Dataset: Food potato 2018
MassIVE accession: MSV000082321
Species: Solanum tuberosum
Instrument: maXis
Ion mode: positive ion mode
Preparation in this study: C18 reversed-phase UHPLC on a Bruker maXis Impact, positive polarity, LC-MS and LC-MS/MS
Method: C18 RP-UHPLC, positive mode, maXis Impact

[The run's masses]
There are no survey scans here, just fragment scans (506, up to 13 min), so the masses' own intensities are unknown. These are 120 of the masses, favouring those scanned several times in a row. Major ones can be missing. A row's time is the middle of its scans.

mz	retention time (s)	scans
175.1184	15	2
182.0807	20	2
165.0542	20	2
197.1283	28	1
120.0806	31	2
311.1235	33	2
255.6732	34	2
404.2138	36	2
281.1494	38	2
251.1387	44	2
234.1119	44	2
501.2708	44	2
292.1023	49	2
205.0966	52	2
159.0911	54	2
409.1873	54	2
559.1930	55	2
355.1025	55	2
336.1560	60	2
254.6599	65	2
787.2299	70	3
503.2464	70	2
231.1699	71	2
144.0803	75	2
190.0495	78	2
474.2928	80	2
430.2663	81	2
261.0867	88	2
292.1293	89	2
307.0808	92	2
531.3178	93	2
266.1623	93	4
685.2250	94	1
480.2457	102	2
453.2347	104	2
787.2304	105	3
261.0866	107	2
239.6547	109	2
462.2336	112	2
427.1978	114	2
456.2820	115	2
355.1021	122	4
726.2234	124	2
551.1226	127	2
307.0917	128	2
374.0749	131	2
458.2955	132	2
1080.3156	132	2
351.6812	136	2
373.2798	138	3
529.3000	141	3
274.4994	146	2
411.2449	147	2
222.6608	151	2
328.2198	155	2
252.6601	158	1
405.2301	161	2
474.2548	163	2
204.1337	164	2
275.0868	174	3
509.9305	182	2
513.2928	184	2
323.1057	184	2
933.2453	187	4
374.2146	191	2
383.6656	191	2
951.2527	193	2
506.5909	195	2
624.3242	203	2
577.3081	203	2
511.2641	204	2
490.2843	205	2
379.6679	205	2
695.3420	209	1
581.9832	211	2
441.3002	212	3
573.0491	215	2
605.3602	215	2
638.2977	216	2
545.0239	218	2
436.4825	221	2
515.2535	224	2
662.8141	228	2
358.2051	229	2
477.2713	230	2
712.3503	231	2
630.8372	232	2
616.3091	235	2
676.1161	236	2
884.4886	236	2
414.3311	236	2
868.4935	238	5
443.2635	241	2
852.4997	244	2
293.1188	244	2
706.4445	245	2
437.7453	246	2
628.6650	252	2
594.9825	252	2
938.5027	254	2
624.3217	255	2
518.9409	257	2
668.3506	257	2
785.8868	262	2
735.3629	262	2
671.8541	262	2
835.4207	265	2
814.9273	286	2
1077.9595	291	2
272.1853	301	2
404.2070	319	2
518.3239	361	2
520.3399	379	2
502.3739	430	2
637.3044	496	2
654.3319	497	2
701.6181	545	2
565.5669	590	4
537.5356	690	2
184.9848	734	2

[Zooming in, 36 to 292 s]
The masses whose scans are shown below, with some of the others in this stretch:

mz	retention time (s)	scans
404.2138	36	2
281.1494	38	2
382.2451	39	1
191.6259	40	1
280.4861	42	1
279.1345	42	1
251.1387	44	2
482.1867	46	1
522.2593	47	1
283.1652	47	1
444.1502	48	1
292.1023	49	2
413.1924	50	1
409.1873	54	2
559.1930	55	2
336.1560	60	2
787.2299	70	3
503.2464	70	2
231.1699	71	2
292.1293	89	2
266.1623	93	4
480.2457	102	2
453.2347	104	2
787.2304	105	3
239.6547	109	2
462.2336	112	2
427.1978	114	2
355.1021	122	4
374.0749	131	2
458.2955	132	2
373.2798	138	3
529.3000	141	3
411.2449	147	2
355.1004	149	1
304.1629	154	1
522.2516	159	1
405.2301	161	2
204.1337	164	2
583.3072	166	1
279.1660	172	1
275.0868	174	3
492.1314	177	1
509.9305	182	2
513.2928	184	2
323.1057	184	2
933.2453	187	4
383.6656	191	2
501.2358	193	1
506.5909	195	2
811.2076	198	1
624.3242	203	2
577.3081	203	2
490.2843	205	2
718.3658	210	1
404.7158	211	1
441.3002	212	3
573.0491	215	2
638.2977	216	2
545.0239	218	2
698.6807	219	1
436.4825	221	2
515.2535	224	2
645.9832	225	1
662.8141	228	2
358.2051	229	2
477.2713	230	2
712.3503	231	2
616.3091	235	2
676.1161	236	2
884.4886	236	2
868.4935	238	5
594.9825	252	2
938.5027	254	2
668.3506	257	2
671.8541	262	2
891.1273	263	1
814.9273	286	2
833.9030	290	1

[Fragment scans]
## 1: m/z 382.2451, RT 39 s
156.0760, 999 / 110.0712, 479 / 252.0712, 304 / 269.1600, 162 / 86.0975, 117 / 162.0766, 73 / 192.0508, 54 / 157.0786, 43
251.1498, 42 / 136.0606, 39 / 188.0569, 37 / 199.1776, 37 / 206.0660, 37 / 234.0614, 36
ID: Ion C18H32N5O4+, likely [M+H]+ of C18H31N5O4; structure open. Confidence 1.00.
Fragment ions: 269.1600: C12H21N4O3+; 251.1498: C12H19N4O2+; 192.0508: C7H6N5O2+; 156.0760: C6H10N3O2+; 110.0712: C5H8N3+; 86.0975: C5H12N+
Possible structures for C18H31N5O4 [M+H]+ (probability): CCC(C)C(N)C(=O)NC(CC(C)C)C(=O)NC(Cc1cnc[nH]1)C(=O)O (7%); CCC(C)C(N)C(=O)NC(C(=O)NC(Cc1cnc[nH]1)C(=O)O)C(C)CC (4%); none of these (89%)

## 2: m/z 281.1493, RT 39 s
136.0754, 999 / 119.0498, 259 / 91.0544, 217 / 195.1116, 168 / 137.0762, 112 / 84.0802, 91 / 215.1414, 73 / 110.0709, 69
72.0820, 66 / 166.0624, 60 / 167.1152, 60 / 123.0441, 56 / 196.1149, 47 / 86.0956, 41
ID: Tentative: Tyrosyl-Valine (C14H20N2O4, [M+H]+), CC(C)C(NC(=O)C(N)Cc1ccc(O)cc1)C(=O)O, or a close isomer. Belongs to Carboxylic acids and derivatives.
Fragment ions: 136.0754: C8H10NO+; 119.0498: C8H7O+; 91.0544: C7H7+; 86.0956: C5H12N+

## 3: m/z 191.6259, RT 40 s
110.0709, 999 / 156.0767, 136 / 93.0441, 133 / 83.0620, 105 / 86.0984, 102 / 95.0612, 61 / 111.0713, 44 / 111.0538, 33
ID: No confident formula. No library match.

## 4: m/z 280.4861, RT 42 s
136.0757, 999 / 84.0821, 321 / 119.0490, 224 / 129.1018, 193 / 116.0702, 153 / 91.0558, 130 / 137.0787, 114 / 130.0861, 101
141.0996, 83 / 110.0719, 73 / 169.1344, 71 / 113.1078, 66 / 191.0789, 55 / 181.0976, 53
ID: No confident formula. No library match.

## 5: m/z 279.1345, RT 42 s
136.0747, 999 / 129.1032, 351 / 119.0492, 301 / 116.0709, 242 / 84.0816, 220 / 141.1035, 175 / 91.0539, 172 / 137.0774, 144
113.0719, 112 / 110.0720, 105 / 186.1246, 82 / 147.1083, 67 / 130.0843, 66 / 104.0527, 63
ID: [M+H]+ of C14H18N2O4: tyrosyl-proline, NC(Cc1ccc(O)cc1)C(=O)N1CCCC1C(=O)O, or an isomer much like it. Confidence 0.91. Likely class: Carboxylic acids and derivatives.
Fragment ions: 136.0747: C8H10NO+; 119.0492: C8H7O+; 116.0709: C5H10NO2+; 113.0719: C5H9N2O+; 91.0539: C7H7+; 84.0816: C5H10N+

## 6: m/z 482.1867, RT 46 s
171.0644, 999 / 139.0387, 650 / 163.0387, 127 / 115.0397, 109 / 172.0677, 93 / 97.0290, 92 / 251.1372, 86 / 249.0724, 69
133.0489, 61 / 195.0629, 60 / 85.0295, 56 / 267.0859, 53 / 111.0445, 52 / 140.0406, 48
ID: Ion C19H32NO13+, likely [M+NH4]+ of C19H28O13; structure open. Confidence 0.98. Likely class: Organooxygen compounds.
Fragment ions: 171.0644: C8H11O4+; 163.0387: C9H7O3+; 139.0387: C7H7O3+; 133.0489: C5H9O4+; 115.0397: C5H7O3+; 111.0445: C6H7O2+; 97.0290: C5H5O2+
Possible structures for C19H28O13 [M+NH4]+ (probability): COc1cc(OC2OC(COC3OCC(O)C(O)C3O)C(O)C(O)C2O)cc(OC)c1O (in silico) (15%); COc1cc(O)cc(OC)c1OC1OC(COC2OCC(O)C(O)C2O)C(O)C(O)C1O (8%); none of these (77%)

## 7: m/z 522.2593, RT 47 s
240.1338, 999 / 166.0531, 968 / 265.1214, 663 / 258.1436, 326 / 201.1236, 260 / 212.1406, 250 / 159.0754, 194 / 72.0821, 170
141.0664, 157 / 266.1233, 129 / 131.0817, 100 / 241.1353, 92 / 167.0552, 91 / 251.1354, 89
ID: Ion C21H40N5O8S+, likely [M+H]+ of C21H39N5O8S; structure open. Confidence 0.93.
Fragment ions: 251.1354: C8H19N4O5+; 240.1338: C11H18N3O3+; 201.1236: C9H17N2O3+; 166.0531: C5H12NO3S+; 159.0754: C6H11N2O3+; 141.0664: C6H9N2O2+; 131.0817: C5H11N2O2+

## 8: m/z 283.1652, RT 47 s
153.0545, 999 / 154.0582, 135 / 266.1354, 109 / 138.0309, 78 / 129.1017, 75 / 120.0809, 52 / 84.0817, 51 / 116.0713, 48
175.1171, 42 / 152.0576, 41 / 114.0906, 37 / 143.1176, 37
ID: Ion C14H23N2O4+, likely [M+H]+ of C14H22N2O4; structure open. Confidence 0.95. Likely class: Phenols.
Fragment ions: 153.0545: C8H9O3+; 116.0713: C5H10NO2+; 84.0817: C5H10N+
Possible structures for C14H22N2O4 [M+H]+ (probability): COc1c(O)ccc(CCC(=O)NCCCCN)c1O (in silico) (14%); none of these (86%)

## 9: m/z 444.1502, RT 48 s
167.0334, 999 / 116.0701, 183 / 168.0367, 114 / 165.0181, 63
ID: Low-mass fragments fit 116.0701 C5H10NO2+. No confident formula. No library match.

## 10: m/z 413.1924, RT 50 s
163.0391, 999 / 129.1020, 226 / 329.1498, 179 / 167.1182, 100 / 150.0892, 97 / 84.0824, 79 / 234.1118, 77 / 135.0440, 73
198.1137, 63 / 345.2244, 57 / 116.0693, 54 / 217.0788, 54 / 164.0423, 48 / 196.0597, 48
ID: Ion C19H29N2O8+, likely [M+H]+ of C19H28N2O8; structure open. A better scan would help confirm this. Confidence 0.75.
Fragment ions: 329.1498: C18H21N2O4+; 234.1118: C13H16NO3+; 196.0597: C9H10NO4+; 167.1182: C9H15N2O+; 163.0391: C9H7O3+; 135.0440: C8H7O2+
Possible structures for C19H28N2O8 [M+H]+ (probability): O=C(C=Cc1ccc(O)c(O)c1)NCCCCNCC(=O)C(O)C(O)C(O)CO (in silico) (12%); none of these (88%)

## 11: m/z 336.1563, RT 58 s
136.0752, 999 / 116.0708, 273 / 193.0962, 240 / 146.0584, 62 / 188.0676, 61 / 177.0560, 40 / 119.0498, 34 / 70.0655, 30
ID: Ion C16H22N3O5+, likely [M+H]+ of C16H21N3O5; structure open. Confidence 0.99. Likely class: Carboxylic acids and derivatives.
Fragment ions: 193.0962: C10H13N2O2+; 136.0752: C8H10NO+; 116.0708: C5H10NO2+
Possible structures for C16H21N3O5 [M+H]+ (probability): Gly-Tyr-Pro, NCC(=O)NC(Cc1ccc(O)cc1)C(=O)N1CCCC1C(=O)O (43%); Tyr-Gly-Pro, NC(Cc1ccc(O)cc1)C(=O)NCC(=O)N1CCCC1C(=O)O (5%); none of these (52%)

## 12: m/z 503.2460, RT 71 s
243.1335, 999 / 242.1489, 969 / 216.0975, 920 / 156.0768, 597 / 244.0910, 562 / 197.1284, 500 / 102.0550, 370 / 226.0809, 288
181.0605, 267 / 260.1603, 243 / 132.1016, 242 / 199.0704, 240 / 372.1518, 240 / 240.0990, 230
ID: Ion C20H35N6O9+, likely [M+H]+ of C20H34N6O9; structure open. Confidence 0.95. Likely class: Polypeptides.
Fragment ions: 372.1518: C14H22N5O7+; 260.1603: C11H22N3O4+; 243.1335: C11H19N2O4+; 242.1489: C11H20N3O3+; 216.0975: C8H14N3O4+; 199.0704: C8H11N2O4+; 197.1284: C10H17N2O2+; 181.0605: C8H9N2O3+; 156.0768: C6H10N3O2+; 132.1016: C6H14NO2+; 102.0550: C4H8NO2+

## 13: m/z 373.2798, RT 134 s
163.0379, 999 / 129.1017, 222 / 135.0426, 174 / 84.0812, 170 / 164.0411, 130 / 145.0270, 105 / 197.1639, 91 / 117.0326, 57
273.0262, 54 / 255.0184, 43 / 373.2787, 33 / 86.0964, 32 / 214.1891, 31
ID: Ion C18H37N4O4+, likely [M+H]+ of C18H36N4O4; structure open.

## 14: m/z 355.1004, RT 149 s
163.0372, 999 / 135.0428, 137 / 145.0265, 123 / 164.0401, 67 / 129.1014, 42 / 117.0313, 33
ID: Tentative composition C16H19O9+. A better scan would help confirm this. Some main peaks are unassigned, so the spectrum may be mixed.

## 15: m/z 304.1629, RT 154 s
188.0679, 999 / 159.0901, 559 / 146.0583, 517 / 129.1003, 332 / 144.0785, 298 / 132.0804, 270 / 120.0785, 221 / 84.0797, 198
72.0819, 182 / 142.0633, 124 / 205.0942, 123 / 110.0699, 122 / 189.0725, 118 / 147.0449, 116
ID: Composition C16H22N3O3+; not identified further. A better scan would help confirm this.

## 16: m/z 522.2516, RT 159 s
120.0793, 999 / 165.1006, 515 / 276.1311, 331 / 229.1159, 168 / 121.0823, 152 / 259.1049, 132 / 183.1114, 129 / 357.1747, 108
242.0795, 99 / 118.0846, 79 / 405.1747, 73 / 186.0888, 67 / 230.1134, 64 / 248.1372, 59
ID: Ion C24H36N5O8+, likely [M+H]+ of C24H35N5O8; structure open. Confidence 0.99.
Fragment ions: 405.1747: C19H25N4O6+; 357.1747: C15H25N4O6+; 276.1311: C9H18N5O5+; 230.1134: C9H16N3O4+; 229.1159: C8H15N5O3+•; 183.1114: C7H13N5O+•; 165.1006: C7H11N5+•
Possible structures for C24H35N5O8 [M+H]+ (probability): CC(C)C(NC(=O)C(CCC(=O)O)NC(=O)C(CCC(N)=O)NC(=O)C(N)Cc1ccccc1)C(=O)O (in silico) (21%); none of these (79%)

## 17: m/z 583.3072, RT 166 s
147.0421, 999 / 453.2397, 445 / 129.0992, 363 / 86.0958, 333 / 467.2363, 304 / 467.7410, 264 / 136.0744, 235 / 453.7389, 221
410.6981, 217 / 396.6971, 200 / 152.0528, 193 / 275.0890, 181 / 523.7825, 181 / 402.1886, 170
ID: Low-mass fragments fit 86.0958 C5H12N+. No confident formula. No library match.

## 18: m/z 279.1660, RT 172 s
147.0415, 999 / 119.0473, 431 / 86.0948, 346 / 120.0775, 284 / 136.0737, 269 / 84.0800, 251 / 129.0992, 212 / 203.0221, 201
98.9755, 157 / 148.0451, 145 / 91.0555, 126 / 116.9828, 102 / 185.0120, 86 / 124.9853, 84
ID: Low-mass fragments fit 84.0800 C5H10N+. No confident formula. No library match.

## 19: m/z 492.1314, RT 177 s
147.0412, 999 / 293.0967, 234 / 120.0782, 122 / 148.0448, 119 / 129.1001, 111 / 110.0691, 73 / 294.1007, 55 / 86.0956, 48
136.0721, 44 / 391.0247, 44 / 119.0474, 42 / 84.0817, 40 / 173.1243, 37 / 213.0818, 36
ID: No confident formula. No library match.

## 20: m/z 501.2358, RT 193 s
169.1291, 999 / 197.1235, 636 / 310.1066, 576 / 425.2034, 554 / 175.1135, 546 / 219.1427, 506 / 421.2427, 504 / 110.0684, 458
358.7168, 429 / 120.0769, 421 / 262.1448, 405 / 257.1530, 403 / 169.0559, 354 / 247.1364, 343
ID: No confident formula. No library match.

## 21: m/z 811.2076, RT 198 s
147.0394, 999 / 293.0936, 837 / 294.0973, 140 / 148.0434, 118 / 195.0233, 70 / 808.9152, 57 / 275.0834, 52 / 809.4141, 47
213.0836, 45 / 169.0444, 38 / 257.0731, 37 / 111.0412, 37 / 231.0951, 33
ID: Tentative composition C37H40NaO19+. This ion alone may not settle the call. Some main peaks are unassigned, so the spectrum may be mixed.

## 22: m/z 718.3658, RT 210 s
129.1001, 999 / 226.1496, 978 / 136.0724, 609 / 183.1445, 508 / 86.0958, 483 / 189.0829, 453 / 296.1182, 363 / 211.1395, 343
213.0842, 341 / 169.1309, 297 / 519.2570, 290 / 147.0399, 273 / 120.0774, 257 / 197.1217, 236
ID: Low-mass fragments fit 86.0958 C5H12N+. No confident formula. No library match.

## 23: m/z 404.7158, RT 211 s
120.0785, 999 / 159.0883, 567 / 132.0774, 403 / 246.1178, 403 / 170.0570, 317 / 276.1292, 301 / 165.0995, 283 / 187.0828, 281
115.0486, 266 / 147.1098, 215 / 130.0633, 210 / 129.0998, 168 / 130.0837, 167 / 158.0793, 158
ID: No confident formula. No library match.

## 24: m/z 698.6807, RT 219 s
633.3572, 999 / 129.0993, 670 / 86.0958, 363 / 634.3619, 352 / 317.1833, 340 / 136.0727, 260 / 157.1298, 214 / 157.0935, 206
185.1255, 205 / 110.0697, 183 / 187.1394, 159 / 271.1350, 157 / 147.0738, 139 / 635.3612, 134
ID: Low-mass fragments fit 86.0958 C5H12N+. No confident formula. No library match.

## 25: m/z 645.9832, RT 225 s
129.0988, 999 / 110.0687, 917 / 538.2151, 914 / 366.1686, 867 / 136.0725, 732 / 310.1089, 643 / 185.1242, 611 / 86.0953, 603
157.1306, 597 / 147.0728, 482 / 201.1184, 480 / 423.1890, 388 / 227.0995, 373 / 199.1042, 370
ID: No confident formula. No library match.

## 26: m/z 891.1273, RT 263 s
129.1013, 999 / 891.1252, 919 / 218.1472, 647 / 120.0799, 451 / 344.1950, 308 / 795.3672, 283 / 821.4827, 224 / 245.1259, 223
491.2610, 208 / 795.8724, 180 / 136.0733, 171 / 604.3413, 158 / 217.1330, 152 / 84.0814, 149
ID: Low-mass fragments fit 84.0814 C5H10N+. No confident formula. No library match.

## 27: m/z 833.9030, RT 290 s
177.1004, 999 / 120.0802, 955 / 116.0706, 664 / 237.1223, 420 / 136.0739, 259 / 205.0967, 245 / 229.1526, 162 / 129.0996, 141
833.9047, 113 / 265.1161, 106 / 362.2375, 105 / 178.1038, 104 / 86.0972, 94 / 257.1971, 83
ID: Low-mass fragments fit 116.0706 C5H10NO2+, 86.0972 C5H12N+. No confident formula. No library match.

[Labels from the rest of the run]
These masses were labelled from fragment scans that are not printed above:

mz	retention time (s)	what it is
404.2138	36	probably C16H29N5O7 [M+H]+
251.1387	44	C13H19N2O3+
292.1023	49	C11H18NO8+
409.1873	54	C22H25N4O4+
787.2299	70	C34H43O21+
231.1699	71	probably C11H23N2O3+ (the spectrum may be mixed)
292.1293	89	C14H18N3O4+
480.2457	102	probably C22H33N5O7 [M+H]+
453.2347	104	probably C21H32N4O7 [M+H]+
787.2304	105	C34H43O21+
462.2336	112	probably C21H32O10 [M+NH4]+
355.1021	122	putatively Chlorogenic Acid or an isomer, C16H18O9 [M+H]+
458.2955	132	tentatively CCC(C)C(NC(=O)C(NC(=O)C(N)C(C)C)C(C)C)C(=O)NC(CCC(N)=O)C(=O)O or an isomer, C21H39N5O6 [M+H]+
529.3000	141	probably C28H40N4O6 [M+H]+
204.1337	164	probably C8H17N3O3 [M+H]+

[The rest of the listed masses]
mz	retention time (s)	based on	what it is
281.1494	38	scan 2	tentatively Tyrosyl-Valine or an isomer, C14H20N2O4 [M+H]+
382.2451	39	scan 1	probably C18H31N5O4 [M+H]+
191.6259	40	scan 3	unknown
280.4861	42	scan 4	unknown
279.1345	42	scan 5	tyrosyl-proline or an isomer, C14H18N2O4 [M+H]+
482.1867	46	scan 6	probably C19H28O13 [M+NH4]+
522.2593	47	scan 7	probably C21H39N5O8S [M+H]+
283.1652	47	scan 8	probably C14H22N2O4 [M+H]+
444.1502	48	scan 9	unknown
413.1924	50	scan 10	probably C19H28N2O8 [M+H]+
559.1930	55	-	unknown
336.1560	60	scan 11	probably C16H21N3O5 [M+H]+
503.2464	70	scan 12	probably C20H34N6O9 [M+H]+
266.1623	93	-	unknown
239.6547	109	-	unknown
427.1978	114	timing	probably [M+H-H2O]+ of the molecule that gives 462.2336 (C21H32O10)
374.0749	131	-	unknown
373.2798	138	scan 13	probably C18H36N4O4 [M+H]+
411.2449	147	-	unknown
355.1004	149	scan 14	tentatively C16H19O9+ (the spectrum may be mixed)
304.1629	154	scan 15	probably C16H22N3O3+
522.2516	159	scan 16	probably C24H35N5O8 [M+H]+
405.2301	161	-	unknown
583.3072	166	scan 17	unknown
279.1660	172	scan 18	unknown
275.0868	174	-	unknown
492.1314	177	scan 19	unknown
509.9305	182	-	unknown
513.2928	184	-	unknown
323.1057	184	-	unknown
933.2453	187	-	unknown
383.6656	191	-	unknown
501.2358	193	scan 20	unknown
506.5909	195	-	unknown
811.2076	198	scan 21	tentatively C37H40NaO19+ (the spectrum may be mixed)
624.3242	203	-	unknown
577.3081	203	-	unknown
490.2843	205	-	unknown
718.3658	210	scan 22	unknown
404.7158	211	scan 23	unknown
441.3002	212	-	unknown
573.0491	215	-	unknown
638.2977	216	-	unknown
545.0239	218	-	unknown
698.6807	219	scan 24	unknown
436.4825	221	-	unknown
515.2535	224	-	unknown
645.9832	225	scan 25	unknown
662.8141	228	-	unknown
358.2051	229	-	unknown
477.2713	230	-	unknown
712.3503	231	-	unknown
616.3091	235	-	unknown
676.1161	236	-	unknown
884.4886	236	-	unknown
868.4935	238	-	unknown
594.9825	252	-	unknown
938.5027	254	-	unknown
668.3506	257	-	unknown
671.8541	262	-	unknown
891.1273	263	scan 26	unknown
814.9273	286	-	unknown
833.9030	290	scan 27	unknown

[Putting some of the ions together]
- At 112 s, 2 masses probably come from one molecule, C21H32O10: 462.2336 [M+NH4]+ and 427.1978 [M+H-H2O]+.